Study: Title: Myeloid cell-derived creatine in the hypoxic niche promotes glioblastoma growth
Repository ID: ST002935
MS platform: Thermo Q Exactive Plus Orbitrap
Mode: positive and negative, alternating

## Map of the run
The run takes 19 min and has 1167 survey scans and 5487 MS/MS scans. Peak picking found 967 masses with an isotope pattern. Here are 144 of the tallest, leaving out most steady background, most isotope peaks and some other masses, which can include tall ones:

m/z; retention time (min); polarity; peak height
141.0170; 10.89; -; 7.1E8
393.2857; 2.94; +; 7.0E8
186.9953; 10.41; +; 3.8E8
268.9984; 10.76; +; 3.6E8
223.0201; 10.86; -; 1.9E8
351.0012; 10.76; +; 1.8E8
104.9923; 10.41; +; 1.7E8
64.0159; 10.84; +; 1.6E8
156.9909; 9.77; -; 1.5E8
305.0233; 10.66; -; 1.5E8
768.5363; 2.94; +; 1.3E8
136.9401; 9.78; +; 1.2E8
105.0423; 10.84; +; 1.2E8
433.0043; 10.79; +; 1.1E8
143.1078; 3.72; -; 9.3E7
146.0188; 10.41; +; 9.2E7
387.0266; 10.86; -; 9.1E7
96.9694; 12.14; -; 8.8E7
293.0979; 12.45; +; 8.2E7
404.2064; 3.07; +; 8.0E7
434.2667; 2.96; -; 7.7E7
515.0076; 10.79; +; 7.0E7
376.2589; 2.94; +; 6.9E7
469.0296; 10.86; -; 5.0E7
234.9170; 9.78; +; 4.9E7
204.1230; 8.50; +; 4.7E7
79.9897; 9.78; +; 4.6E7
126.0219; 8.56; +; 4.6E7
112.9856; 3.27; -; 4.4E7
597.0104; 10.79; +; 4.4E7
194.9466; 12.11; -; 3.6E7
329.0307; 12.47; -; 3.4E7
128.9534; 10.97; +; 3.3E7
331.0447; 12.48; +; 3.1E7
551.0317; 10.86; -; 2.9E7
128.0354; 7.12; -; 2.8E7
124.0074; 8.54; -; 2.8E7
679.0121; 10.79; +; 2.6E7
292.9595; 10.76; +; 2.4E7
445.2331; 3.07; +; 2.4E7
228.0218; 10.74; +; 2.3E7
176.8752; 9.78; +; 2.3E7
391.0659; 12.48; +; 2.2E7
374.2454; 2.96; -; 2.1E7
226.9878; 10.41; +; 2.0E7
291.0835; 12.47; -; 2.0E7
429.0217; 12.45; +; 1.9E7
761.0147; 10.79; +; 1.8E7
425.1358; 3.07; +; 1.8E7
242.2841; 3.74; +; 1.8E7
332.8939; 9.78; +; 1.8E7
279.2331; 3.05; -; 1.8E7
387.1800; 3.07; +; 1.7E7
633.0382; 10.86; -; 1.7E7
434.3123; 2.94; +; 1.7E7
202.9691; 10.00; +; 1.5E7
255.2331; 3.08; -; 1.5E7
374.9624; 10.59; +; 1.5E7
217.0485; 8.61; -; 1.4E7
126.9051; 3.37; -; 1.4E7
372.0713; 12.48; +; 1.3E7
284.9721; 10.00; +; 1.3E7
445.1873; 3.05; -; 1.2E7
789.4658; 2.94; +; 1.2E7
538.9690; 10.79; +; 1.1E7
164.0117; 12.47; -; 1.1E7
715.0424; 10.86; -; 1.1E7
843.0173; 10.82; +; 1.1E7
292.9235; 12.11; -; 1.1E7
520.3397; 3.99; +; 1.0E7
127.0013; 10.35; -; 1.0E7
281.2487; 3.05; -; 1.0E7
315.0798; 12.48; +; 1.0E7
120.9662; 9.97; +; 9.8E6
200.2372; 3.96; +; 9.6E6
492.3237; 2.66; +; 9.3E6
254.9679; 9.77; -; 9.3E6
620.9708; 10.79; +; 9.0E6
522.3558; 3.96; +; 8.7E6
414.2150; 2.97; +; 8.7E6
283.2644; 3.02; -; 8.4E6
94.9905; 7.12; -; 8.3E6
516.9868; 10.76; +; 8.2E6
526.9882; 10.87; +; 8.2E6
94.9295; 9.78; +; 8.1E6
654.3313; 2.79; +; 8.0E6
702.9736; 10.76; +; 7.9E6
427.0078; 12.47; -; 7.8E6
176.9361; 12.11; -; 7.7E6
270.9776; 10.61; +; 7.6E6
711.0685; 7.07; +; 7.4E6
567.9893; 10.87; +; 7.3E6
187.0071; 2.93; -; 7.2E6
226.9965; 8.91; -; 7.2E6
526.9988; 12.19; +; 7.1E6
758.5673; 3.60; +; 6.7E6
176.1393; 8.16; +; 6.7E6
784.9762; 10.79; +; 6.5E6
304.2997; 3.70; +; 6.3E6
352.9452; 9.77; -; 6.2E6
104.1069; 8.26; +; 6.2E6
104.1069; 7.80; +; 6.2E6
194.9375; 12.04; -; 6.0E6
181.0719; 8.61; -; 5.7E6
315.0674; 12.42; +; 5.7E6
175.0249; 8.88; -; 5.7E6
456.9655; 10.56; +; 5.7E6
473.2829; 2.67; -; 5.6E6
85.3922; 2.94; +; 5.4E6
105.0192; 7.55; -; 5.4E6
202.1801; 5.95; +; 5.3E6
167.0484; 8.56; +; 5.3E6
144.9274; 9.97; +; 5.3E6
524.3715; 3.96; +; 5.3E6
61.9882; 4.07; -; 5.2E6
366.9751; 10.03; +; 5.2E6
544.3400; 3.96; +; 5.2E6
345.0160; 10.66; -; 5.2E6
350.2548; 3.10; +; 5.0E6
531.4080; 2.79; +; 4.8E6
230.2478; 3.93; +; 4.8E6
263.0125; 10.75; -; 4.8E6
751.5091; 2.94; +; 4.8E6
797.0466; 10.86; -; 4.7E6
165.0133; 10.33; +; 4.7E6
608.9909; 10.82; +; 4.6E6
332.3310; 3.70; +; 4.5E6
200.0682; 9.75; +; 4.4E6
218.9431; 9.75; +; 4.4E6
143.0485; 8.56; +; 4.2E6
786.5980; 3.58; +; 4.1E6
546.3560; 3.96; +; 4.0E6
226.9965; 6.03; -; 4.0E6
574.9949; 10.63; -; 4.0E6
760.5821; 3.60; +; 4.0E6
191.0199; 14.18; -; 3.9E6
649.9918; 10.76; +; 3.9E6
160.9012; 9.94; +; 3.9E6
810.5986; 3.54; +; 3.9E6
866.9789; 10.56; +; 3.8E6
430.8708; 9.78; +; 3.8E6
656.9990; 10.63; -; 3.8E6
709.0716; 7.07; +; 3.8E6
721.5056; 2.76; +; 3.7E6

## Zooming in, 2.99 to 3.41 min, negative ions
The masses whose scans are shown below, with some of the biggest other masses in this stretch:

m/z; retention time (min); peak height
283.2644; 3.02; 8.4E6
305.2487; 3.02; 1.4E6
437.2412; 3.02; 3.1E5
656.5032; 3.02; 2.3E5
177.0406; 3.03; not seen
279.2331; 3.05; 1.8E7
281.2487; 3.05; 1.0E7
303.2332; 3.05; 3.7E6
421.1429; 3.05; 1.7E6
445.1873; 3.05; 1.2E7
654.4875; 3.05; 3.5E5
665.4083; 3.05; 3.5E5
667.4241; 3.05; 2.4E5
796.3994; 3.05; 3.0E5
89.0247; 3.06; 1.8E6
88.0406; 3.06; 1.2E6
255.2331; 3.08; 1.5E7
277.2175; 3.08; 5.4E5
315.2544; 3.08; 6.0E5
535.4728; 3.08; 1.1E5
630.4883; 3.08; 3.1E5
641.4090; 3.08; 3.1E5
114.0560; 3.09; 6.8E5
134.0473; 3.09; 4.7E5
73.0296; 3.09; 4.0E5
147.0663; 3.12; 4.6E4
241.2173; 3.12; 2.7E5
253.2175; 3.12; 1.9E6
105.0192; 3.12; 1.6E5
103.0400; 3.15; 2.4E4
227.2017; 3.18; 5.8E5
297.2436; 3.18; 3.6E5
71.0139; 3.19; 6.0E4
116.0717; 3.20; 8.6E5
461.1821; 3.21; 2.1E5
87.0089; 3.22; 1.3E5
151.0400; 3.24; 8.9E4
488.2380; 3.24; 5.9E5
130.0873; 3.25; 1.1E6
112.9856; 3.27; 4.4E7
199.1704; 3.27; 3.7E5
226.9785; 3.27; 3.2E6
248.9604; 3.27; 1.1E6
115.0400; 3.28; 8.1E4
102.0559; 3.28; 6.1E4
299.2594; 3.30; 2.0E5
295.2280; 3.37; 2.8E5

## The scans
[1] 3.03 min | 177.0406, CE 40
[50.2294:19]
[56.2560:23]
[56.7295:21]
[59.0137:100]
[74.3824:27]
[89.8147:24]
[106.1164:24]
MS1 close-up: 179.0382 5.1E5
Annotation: Ion formula C6H9O6-; adduct and structure open. A better scan would help confirm this.

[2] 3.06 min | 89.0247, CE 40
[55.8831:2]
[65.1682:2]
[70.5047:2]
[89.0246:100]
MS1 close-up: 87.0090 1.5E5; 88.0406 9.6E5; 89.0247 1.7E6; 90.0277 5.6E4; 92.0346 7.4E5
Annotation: Ion formula C3H5O3-; adduct and structure open. A better scan would help confirm this.

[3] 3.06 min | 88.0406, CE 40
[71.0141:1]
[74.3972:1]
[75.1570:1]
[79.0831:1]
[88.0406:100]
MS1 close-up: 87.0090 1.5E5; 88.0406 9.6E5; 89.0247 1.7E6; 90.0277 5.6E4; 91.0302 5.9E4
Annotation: Ion formula C3H6NO2-; adduct and structure open. Possibly formed in the source.

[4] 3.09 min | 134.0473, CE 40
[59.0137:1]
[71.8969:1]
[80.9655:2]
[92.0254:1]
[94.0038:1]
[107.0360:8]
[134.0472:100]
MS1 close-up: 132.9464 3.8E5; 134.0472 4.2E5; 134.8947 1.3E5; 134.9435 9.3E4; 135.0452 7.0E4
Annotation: Ion formula C5H4N5-; adduct and structure open. A better scan would help confirm this.
Peak assignments: m/z 92.0254 C4H2N3- (loss of CH2N2) | m/z 107.0360 C4H3N4- (loss of HCN) | m/z 134.0472 precursor

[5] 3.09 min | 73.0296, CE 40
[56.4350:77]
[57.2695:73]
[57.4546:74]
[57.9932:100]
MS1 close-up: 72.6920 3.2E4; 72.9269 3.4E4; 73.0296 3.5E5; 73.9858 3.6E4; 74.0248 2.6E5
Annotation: Ion formula C3H5O2-; adduct and structure open. Possibly formed in the source. Much of the strong signal is not assigned to this ion.

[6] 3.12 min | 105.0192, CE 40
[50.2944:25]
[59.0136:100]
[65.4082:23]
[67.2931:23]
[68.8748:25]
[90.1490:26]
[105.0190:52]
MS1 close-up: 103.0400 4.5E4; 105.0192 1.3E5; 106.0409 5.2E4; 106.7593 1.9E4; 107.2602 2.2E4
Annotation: Ion formula C3H5O4-; adduct and structure open. A better scan would help confirm this.

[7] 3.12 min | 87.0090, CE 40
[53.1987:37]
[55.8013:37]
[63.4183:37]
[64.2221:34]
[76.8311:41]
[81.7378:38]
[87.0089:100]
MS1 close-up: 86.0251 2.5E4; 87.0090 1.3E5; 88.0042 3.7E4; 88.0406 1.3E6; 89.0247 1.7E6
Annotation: Best ion formula, uncertain: C3H3O3-. Possibly formed in the source. Much of the strong signal is not assigned to this ion.

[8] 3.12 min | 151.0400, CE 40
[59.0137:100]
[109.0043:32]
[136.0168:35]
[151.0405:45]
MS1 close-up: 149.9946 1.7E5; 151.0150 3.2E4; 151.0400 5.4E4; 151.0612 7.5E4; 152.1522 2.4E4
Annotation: [M-H]- of C8H8O3; a weak lead is Vanillin, COc1cc(C=O)ccc1O or something close to it. The spectrum may be mixed.
Peak assignments: m/z 59.0137 C2H3O2- (loss of C6H4O) | m/z 136.0168 C7H4O3-• | m/z 151.0405 precursor
Ranked candidates for C8H8O3 [M-H]-: Vanillin, COc1cc(C=O)ccc1O: 0.34 | 3,4-Methylenedioxyanisole, COc1ccc2c(c1)OCO2: 0.11 | 3-Methoxytropolone, COc1ccccc(O)c1=O: 0.10 | COc1c(C)c(O)cc2c1O2: 0.07 | Ortho-Vanillin, COc1cccc(C=O)c1O: 0.06 | other: 0.32

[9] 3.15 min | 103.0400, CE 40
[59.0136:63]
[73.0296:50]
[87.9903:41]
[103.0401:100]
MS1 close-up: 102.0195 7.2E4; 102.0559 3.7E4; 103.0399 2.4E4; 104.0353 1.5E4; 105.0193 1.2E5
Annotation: Ion formula C4H7O3-; adduct and structure open.
Peak assignments: m/z 59.0136 C2H3O2- (loss of C2H4O) | m/z 73.0296 C3H5O2- (loss of CH2O) | m/z 103.0401 precursor

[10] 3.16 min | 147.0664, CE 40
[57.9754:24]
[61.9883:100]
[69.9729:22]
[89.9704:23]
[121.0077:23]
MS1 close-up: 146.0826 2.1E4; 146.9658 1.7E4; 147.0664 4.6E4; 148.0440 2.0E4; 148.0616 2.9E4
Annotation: Ion formula C6H11O4-; adduct and structure open. Much of the strong signal is not assigned to this ion.

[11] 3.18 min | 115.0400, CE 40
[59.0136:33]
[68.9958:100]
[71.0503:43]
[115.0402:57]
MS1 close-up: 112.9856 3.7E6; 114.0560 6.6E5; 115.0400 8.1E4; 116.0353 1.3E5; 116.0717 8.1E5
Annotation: Likely formula C5H8O3 ([M-H]-, ion C5H7O3-). The spectrum may be mixed.

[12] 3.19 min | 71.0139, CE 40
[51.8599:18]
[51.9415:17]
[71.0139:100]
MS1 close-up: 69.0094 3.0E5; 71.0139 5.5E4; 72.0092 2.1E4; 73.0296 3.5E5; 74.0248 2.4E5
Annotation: Ion formula C3H3O2-; adduct and structure open. Possibly formed in the source.

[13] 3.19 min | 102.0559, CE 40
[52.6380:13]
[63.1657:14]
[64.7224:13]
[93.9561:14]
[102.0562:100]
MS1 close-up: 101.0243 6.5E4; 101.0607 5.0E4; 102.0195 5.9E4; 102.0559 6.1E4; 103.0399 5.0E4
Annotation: Ion formula C4H8NO2-; adduct and structure open. A better scan would help confirm this.

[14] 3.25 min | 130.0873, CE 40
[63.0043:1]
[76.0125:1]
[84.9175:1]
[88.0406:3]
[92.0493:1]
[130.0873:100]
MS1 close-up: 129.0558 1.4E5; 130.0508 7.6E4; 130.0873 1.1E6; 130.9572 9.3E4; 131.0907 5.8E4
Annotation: Ion formula C6H12NO2-; adduct and structure open.

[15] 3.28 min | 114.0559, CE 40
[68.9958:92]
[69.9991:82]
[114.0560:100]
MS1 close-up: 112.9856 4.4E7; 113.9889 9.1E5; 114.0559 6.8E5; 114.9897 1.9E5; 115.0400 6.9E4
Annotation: Ion formula C5H8NO2-; adduct and structure open. A better scan would help confirm this. Much of the strong signal is not assigned to this ion. The spectrum may be mixed.

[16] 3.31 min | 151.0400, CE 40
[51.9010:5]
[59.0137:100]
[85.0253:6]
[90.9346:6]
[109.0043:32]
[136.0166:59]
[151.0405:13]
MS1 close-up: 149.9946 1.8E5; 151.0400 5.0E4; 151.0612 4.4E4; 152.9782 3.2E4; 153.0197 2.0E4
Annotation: [M-H]- of C8H8O3; a weak lead is Vanillin, COc1cc(C=O)ccc1O or something close to it.
Peak assignments: m/z 59.0137 C2H3O2- (loss of C6H4O) | m/z 136.0166 C7H4O3-• | m/z 151.0405 precursor
Ranked candidates for C8H8O3 [M-H]-: Vanillin, COc1cc(C=O)ccc1O: 0.34 | 3,4-Methylenedioxyanisole, COc1ccc2c(c1)OCO2: 0.11 | 3-Methoxytropolone, COc1ccccc(O)c1=O: 0.10 | COc1c(C)c(O)cc2c1O2: 0.07 | Ortho-Vanillin, COc1cccc(C=O)c1O: 0.06 | other: 0.32

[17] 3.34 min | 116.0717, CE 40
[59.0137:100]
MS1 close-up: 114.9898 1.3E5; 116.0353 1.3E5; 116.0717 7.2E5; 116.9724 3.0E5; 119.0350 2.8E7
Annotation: Ion formula C5H10NO2-; adduct and structure open.
Peak assignments: m/z 59.0137 C2H3O2- (loss of C3H7N)

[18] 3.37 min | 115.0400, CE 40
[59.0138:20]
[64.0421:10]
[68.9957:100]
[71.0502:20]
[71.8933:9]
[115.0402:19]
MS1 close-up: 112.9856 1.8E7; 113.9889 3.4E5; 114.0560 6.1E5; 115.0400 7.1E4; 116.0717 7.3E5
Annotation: Fragments with one fitting formula: 71.0502 C4H7O-, 59.0138 C2H3O2-. The spectrum may be mixed.

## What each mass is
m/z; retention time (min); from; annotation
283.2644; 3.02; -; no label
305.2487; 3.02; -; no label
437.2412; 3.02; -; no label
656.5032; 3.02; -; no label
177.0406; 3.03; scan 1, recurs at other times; probably C6H9O6- (not in the survey scan, so doubtful) (perhaps background, or a peak's tail)
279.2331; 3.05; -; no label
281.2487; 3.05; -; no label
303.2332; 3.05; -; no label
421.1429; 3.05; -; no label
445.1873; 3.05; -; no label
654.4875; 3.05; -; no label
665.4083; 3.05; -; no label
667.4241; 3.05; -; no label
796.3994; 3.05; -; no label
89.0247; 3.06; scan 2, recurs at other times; probably C3H5O3- (perhaps background, or a peak's tail)
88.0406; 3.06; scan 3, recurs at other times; probably C3H6NO2- (perhaps background, or a peak's tail)
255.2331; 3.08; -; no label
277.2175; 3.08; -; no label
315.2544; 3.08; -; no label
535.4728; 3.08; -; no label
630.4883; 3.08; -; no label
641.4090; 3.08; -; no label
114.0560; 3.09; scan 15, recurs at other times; probably C5H8NO2- (the spectrum may be mixed) (perhaps background, or a peak's tail)
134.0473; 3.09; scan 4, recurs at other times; probably C5H4N5- (perhaps background, or a peak's tail)
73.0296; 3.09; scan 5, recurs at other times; probably C3H5O2- (the spectrum may be mixed) (perhaps background, or a peak's tail)
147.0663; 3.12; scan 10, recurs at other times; probably C6H11O4- (the spectrum may be mixed) (perhaps background, or a peak's tail)
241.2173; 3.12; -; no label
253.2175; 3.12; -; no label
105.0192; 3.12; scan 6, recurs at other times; probably C3H5O4- (perhaps background, or a peak's tail)
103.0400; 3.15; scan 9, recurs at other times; C4H7O3- (perhaps background, or a peak's tail)
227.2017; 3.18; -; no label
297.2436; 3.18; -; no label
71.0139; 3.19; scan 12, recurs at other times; probably C3H3O2- (perhaps background, or a peak's tail)
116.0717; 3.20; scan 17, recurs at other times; C5H10NO2- (perhaps background, or a peak's tail)
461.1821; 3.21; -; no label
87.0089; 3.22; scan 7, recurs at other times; tentatively C3H3O3- (the spectrum may be mixed) (perhaps background, or a peak's tail)
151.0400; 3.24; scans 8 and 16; tentatively Vanillin or an isomer, C8H8O3 [M-H]- (the spectrum may be mixed)
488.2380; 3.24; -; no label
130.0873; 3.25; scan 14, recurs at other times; probably C6H12NO2- (perhaps background, or a peak's tail)
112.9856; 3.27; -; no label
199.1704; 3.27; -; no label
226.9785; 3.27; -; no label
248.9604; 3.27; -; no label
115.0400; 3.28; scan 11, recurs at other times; probably C5H8O3 [M-H]- (the spectrum may be mixed) (perhaps background, or a peak's tail)
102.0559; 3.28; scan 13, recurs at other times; probably C4H8NO2- (perhaps background, or a peak's tail)
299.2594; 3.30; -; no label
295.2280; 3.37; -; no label